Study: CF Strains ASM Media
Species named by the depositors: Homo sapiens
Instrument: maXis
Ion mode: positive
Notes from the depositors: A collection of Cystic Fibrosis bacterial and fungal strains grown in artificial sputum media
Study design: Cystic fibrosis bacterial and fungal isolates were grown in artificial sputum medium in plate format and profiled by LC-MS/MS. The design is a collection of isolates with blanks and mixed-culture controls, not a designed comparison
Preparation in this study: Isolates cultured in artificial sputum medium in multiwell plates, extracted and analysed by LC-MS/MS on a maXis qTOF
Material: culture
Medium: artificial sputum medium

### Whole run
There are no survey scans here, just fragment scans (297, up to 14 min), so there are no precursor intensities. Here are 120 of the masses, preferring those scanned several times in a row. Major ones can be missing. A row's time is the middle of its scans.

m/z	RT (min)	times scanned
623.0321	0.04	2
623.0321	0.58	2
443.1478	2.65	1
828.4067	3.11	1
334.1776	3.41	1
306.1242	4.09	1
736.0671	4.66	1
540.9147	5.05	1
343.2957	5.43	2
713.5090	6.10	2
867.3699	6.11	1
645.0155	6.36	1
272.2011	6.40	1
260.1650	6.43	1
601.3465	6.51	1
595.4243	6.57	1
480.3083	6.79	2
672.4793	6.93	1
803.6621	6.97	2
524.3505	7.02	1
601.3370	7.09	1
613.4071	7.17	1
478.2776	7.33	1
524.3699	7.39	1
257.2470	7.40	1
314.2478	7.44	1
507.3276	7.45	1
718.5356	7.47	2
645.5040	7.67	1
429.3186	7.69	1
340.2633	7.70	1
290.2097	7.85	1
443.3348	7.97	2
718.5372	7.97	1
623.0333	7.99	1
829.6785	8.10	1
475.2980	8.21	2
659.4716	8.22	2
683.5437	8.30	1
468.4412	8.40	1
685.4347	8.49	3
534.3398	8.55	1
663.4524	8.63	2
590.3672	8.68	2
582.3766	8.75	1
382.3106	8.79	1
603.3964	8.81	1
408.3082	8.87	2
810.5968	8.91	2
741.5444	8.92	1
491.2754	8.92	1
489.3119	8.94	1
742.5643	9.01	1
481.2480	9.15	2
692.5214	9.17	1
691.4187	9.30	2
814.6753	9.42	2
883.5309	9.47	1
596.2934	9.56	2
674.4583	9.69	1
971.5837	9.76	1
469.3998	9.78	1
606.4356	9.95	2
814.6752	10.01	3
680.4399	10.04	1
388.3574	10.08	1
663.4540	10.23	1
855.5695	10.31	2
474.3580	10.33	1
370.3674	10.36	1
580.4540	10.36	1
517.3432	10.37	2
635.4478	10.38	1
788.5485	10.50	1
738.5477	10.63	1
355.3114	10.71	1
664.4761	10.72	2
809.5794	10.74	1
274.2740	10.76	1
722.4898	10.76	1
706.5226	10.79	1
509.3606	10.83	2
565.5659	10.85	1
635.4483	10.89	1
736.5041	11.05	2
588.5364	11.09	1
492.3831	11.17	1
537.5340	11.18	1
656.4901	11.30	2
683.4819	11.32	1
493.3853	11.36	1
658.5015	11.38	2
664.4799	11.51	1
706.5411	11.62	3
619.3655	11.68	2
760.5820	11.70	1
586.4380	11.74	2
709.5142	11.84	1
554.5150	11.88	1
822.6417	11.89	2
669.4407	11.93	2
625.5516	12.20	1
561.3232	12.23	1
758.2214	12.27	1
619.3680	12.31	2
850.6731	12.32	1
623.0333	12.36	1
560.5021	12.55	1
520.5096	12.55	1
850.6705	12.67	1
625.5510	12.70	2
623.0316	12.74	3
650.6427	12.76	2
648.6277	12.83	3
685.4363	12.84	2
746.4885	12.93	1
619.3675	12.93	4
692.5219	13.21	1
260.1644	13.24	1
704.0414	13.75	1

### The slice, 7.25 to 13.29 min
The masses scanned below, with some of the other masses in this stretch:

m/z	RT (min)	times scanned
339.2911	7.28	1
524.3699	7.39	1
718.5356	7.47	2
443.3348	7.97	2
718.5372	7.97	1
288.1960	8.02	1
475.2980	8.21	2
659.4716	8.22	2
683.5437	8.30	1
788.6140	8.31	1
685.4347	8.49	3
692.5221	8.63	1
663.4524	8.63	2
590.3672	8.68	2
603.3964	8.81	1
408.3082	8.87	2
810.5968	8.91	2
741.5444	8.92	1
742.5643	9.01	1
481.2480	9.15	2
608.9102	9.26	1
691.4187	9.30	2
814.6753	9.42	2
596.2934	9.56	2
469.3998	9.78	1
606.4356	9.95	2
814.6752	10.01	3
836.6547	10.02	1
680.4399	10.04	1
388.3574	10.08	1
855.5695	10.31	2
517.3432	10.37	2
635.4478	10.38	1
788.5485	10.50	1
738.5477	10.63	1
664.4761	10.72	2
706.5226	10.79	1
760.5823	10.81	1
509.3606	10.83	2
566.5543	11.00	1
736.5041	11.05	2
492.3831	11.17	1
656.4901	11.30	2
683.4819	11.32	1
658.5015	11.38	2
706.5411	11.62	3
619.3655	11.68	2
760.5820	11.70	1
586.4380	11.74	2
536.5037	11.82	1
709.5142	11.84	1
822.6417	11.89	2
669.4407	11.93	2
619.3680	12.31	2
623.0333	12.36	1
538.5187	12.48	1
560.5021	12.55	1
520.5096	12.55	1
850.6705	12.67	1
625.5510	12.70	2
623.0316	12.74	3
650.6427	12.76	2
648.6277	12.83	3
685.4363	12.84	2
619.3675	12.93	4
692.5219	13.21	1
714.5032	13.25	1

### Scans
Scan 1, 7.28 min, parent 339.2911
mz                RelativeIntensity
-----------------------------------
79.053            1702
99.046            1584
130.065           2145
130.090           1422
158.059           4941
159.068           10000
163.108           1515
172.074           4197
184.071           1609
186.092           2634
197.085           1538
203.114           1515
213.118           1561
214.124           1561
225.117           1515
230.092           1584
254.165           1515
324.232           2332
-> Fragments with one fitting formula: 130.065 C9H8N+. Commonly read as 130.065 (indole methylene), though other structures fit.

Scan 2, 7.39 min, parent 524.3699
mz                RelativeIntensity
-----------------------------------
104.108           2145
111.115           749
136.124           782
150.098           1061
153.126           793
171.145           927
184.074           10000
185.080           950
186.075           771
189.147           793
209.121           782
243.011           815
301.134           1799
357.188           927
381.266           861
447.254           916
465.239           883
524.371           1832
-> [M+H]+ of LPC 18:0, C26H54NO7P (rule-based lipid annotation).
Peak assignments: 104.108 C5H14NO+; 186.075 C8H12NO4+; 524.371 precursor

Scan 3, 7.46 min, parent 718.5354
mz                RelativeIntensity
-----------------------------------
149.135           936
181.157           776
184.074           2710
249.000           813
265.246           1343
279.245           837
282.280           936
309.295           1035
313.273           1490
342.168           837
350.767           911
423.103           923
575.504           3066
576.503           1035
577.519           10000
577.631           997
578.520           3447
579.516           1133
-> Composition C39H77NO8P+; not identified further.
Peak assignments: 184.074 C5H15NO4P+; 282.280 C18H36NO+; 313.273 C19H37O3+; 575.504 C37H67O4+; 577.519 C37H69O4+

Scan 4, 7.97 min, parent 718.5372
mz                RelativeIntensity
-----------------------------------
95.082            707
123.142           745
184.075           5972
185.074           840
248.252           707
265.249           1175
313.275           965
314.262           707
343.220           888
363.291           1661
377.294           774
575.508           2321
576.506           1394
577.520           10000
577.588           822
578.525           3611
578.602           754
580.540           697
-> Composition C39H77NO8P+; not identified further.
Peak assignments: 313.275 C19H37O3+; 363.291 C23H39O3+; 575.508 C37H67O4+; 577.520 C37H69O4+

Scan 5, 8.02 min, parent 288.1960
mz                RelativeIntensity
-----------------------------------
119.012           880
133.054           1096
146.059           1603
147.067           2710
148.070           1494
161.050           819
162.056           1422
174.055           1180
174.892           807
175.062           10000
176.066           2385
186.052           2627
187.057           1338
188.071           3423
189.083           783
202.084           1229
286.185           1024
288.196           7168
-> Composition C18H26NO2+; not identified further. Likely class: Quinolines and derivatives.
Peak assignments: 162.056 C9H8NO2+; 174.055 C10H8NO2+; 188.071 C11H10NO2+; 288.196 precursor

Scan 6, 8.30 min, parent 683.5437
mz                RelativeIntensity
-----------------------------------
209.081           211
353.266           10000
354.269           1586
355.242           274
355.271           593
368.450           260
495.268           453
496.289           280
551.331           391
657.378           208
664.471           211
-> Composition C38H76NaO8+; not identified further.

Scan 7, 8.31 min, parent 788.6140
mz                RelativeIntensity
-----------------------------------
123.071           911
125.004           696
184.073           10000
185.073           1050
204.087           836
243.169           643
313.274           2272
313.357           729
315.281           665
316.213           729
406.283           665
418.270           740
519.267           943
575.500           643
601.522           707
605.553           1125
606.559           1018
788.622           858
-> [M+H]+ of PC 36:1, C44H86NO8P (rule-based lipid annotation).
Peak assignments: 184.073 C5H15NO4P+; 204.087 C8H14NO5+; 313.274 C19H37O3+; 316.213 C16H30NO5+; 418.270 C21H41NO5P+; 575.500 C37H67O4+; 605.553 C39H73O4+; 788.622 precursor

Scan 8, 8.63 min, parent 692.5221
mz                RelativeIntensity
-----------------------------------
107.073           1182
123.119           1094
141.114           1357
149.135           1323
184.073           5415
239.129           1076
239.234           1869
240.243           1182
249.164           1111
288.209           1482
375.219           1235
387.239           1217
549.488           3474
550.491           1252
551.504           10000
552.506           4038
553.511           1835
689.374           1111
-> Composition C37H75NO8P+; not identified further. Likely class: Glycerophospholipids.
Peak assignments: 184.073 C5H15NO4P+; 239.129 C13H19O4+; 249.164 C19H21+; 375.219 C22H31O5+; 549.488 C35H65O4+; 551.504 C35H67O4+

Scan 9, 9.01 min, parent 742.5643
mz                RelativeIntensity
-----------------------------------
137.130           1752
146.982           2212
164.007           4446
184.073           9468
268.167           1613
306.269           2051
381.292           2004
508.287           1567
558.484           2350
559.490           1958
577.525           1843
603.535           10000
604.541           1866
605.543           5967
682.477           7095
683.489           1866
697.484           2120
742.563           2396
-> Neutral losses: C3H9N to 683.489.

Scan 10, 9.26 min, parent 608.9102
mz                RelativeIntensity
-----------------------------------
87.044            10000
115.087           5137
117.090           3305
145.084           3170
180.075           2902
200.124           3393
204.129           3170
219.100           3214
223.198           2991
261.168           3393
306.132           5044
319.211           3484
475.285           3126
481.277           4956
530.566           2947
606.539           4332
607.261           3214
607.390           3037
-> Fragments with one fitting formula: 115.087 C5H11N2O+, 87.044 C4H7O2+.

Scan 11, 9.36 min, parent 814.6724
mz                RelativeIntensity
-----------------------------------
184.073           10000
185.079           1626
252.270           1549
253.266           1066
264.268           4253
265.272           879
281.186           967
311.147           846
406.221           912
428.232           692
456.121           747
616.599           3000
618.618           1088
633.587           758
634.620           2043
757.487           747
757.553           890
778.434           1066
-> The ion is best explained as C47H93NO7P+.
Peak assignments: 184.073 C5H15NO4P+; 252.270 C17H34N+; 264.268 C18H34N+; 281.186 C13H30O4P+; 618.618 C41H80NO2+; 633.587 C41H77O4+

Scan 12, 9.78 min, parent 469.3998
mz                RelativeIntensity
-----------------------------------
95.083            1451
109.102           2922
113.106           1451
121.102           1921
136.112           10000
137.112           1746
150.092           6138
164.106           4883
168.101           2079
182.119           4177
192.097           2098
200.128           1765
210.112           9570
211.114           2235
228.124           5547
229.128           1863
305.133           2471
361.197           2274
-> Ranked ion formulas (unconfirmed): C27H53N2O4+ 0.58. The first would be C27H52N2O4 as [M+H]+. If C27H53N2O4+: assigned ions: 228.124 C11H18NO4+, 210.112 C11H16NO3+, 200.128 C10H18NO3+, 182.119 C10H16NO2+, 168.101 C9H14NO2+, 164.106 C10H14NO+, 150.092 C9H12NO+, 136.112 C9H14N+, 121.102 C9H13+, 113.106 C6H13N2+, 109.102 C8H13+.

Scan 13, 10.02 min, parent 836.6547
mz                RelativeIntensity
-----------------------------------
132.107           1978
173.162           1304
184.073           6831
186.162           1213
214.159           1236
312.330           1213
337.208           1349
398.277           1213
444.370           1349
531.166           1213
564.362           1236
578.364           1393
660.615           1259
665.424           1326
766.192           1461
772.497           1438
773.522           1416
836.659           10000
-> Precursor ion composition C49H91NO7P+; no structure assigned.
Peak assignments: 184.073 C5H15NO4P+; 214.159 C15H20N+; 836.659 precursor

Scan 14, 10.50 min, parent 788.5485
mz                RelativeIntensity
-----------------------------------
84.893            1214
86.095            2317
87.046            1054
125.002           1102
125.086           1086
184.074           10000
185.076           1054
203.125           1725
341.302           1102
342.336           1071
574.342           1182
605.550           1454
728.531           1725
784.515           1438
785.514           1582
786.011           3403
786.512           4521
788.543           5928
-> Ion formula probably C42H79NO10P+. This scan alone may not settle the call.

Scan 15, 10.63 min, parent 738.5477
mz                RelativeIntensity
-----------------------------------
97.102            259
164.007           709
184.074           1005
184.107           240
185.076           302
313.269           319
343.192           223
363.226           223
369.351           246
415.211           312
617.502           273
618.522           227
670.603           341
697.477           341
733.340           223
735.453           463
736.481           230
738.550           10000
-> Level 3: PC O-34:5 | C42H76NO7P | [M+H]+.
Peak assignments: 97.102 C7H13+; 343.192 C21H27O4+; 369.351 C27H45+; 618.522 C35H73NO5P+; 738.550 precursor

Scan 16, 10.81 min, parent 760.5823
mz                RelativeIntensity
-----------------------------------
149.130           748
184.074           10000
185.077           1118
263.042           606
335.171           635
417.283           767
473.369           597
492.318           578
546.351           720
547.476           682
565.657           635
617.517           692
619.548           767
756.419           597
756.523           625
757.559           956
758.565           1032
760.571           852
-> phosphatidylcholine; PC 34:1; C42H82NO8P; [M+H]+. Sum composition; the individual chains are not resolved.
Peak assignments: 184.074 C5H15NO4P+; 546.351 C28H53NO7P+; 547.476 C35H63O4+; 617.517 C39H69O5+

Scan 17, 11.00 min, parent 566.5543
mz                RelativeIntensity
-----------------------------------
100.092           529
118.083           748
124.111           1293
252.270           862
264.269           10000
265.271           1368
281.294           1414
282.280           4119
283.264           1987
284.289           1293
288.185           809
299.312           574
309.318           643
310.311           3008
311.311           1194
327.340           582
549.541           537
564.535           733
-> ceramide; Cer 18:1;O2/18:0; C36H71NO3; [M+H]+.
Peak assignments: 252.270 C17H34N+; 264.269 C18H34N+; 282.280 C18H36NO+; 283.264 C18H35O2+; 310.311 C20H40NO+

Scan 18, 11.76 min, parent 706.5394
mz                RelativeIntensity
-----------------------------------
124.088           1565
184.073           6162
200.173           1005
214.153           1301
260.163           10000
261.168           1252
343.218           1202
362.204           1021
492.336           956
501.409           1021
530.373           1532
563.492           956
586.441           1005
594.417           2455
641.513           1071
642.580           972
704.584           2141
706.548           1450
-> PC 30:0, C38H76NO8P, [M+H]+; phosphatidylcholine by its class-specific fragments.
Peak assignments: 184.073 C5H15NO4P+; 260.163 C16H22NO2+; 501.409 C29H58O4P+; 586.441 C29H65NO8P+; 594.417 C30H61NO8P+; 641.513 C34H74O8P+ (C4H3N lost)

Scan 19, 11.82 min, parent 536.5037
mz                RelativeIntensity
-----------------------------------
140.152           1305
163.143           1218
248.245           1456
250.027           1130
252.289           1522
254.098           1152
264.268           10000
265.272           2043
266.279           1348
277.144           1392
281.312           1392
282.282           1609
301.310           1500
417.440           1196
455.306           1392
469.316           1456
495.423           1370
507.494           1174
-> ceramide; Cer 18:1;O2/16:1; C34H65NO3; [M+H]+.
Peak assignments: 264.268 C18H34N+; 282.282 C18H36NO+; 301.310 C19H41O2+

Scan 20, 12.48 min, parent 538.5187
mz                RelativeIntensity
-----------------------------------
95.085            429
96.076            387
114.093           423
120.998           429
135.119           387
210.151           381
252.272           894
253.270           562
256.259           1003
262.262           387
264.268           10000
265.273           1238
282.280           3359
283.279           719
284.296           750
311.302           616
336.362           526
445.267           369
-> Level 3: Cer 18:1;O2/16:0 | C34H67NO3 | [M+H]+.
Peak assignments: 95.085 C7H11+; 264.268 C18H34N+; 282.280 C18H36NO+; 284.296 C18H38NO+; 336.362 C23H46N+

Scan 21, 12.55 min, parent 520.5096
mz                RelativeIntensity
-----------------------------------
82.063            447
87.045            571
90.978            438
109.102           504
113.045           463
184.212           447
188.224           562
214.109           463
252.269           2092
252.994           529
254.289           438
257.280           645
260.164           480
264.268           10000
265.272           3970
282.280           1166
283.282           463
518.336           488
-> Elutes with scan 20, and the two masses fit one molecule, C34H67NO3, as [M+H]+ there and [M+H-H2O]+ here. The fragments point to ceramide: Cer 18:1;O2/16:0, C34H67NO3, [M+H-H2O]+.
Peak assignments: 109.102 C8H13+; 252.269 C17H34N+; 264.268 C18H34N+; 282.280 C18H36NO+

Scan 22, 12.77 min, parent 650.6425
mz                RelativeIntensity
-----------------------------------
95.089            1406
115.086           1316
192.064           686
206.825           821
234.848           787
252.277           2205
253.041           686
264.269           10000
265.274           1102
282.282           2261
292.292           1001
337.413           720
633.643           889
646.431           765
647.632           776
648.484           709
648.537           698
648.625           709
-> [M+H]+ of Cer 18:1;O2/24:0, C42H83NO3 (rule-based lipid annotation). Double-bond positions are not determined.
Peak assignments: 264.269 C18H34N+

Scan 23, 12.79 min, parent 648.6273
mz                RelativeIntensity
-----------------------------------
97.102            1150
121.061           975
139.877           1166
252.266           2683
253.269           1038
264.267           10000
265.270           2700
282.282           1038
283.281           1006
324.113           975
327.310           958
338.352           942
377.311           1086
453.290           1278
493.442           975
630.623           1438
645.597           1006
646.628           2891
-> [M+H]+ of Cer 18:1;O2/24:1, C42H81NO3 (rule-based lipid annotation). Double-bond positions are not determined.
Peak assignments: 97.102 C7H13+; 264.267 C18H34N+; 282.282 C18H36NO+; 630.623 C42H80NO2+ (H2O lost)

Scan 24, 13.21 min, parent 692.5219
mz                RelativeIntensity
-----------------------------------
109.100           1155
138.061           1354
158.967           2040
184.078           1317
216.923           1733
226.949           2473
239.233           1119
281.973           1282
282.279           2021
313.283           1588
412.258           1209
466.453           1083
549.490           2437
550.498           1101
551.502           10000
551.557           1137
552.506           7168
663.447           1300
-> Composition C37H75NO8P+; not identified further.
Peak assignments: 109.100 C8H13+; 282.279 C18H36NO+; 549.490 C35H65O4+; 550.498 C31H69NO4P+; 551.502 C35H67O4+

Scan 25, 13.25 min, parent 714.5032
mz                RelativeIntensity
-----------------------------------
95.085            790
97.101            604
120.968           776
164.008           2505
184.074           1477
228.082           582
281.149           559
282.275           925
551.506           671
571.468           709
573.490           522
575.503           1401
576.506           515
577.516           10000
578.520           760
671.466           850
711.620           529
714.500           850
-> Composition C37H74NNaO8P+; not identified further. This ion alone may not settle the call.
Peak assignments: 95.085 C7H11+; 97.101 C7H13+; 120.968 C2H2O4P+; 164.008 C2H8NNaO4P+; 575.503 C35H68NaO4+; 577.516 C35H70NaO4+; 671.466 C35H69NaO8P+ (C2H5N lost); 714.500 precursor

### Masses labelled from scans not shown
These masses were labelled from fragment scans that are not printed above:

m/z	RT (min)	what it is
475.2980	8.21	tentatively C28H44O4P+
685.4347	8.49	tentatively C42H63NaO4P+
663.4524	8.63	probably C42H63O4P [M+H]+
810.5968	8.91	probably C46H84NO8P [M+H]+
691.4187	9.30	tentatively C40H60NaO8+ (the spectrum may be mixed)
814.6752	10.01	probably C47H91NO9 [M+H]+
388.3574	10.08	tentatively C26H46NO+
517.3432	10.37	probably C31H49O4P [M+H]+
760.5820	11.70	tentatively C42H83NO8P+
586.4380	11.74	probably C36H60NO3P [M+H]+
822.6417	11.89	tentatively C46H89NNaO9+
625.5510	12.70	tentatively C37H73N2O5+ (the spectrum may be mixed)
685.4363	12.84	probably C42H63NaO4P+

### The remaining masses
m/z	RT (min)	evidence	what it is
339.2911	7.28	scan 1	unknown
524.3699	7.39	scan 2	LPC 18:0, C26H54NO7P [M+H]+
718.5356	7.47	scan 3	C39H77NO8P+
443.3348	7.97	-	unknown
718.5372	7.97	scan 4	C39H77NO8P+
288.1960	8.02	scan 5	C18H26NO2+
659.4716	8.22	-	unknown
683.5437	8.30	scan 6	C38H76NaO8+
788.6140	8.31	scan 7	PC 36:1, C44H86NO8P [M+H]+
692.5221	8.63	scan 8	C37H75NO8P+
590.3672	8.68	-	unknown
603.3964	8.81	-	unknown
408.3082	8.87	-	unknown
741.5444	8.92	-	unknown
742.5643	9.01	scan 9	unknown
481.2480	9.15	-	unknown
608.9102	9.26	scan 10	unknown
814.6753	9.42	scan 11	C47H93NO7P+
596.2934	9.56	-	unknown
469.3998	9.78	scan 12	unknown
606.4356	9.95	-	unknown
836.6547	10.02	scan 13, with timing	C49H91NO7P+, though it may just be [M+Na]+ of the molecule that gives 814.6752 (C47H91NO9)
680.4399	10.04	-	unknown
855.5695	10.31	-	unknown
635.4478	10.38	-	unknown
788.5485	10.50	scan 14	tentatively C42H79NO10P+
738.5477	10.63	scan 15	PC O-34:5, C42H76NO7P [M+H]+
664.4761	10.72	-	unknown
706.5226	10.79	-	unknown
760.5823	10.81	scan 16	PC 34:1, C42H82NO8P [M+H]+
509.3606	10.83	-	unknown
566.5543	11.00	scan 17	Cer 18:1;O2/18:0, C36H71NO3 [M+H]+
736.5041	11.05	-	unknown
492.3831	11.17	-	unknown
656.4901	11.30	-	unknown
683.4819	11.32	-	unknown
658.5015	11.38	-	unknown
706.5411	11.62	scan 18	PC 30:0, C38H76NO8P [M+H]+
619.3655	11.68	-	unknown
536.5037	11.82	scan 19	Cer 18:1;O2/16:1, C34H65NO3 [M+H]+
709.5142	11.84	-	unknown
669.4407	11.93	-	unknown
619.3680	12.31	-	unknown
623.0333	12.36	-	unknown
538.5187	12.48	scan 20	Cer 18:1;O2/16:0, C34H67NO3 [M+H]+
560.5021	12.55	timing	probably [M+Na]+ of the molecule that gives 538.5187 (Cer 18:1;O2/16:0)
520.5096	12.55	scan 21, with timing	probably [M+H-H2O]+ of the molecule that gives 538.5187 (Cer 18:1;O2/16:0)
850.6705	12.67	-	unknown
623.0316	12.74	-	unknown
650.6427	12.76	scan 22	Cer 18:1;O2/24:0, C42H83NO3 [M+H]+
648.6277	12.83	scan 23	Cer 18:1;O2/24:1, C42H81NO3 [M+H]+
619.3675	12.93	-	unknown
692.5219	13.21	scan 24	C37H75NO8P+
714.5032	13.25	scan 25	probably C37H74NNaO8P+

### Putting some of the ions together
- At 12.48 min, 3 masses probably come from one molecule, Cer 18:1;O2/16:0 (C34H67NO3): 538.5187 [M+H]+, 560.5021 [M+Na]+ and 520.5096 [M+H-H2O]+.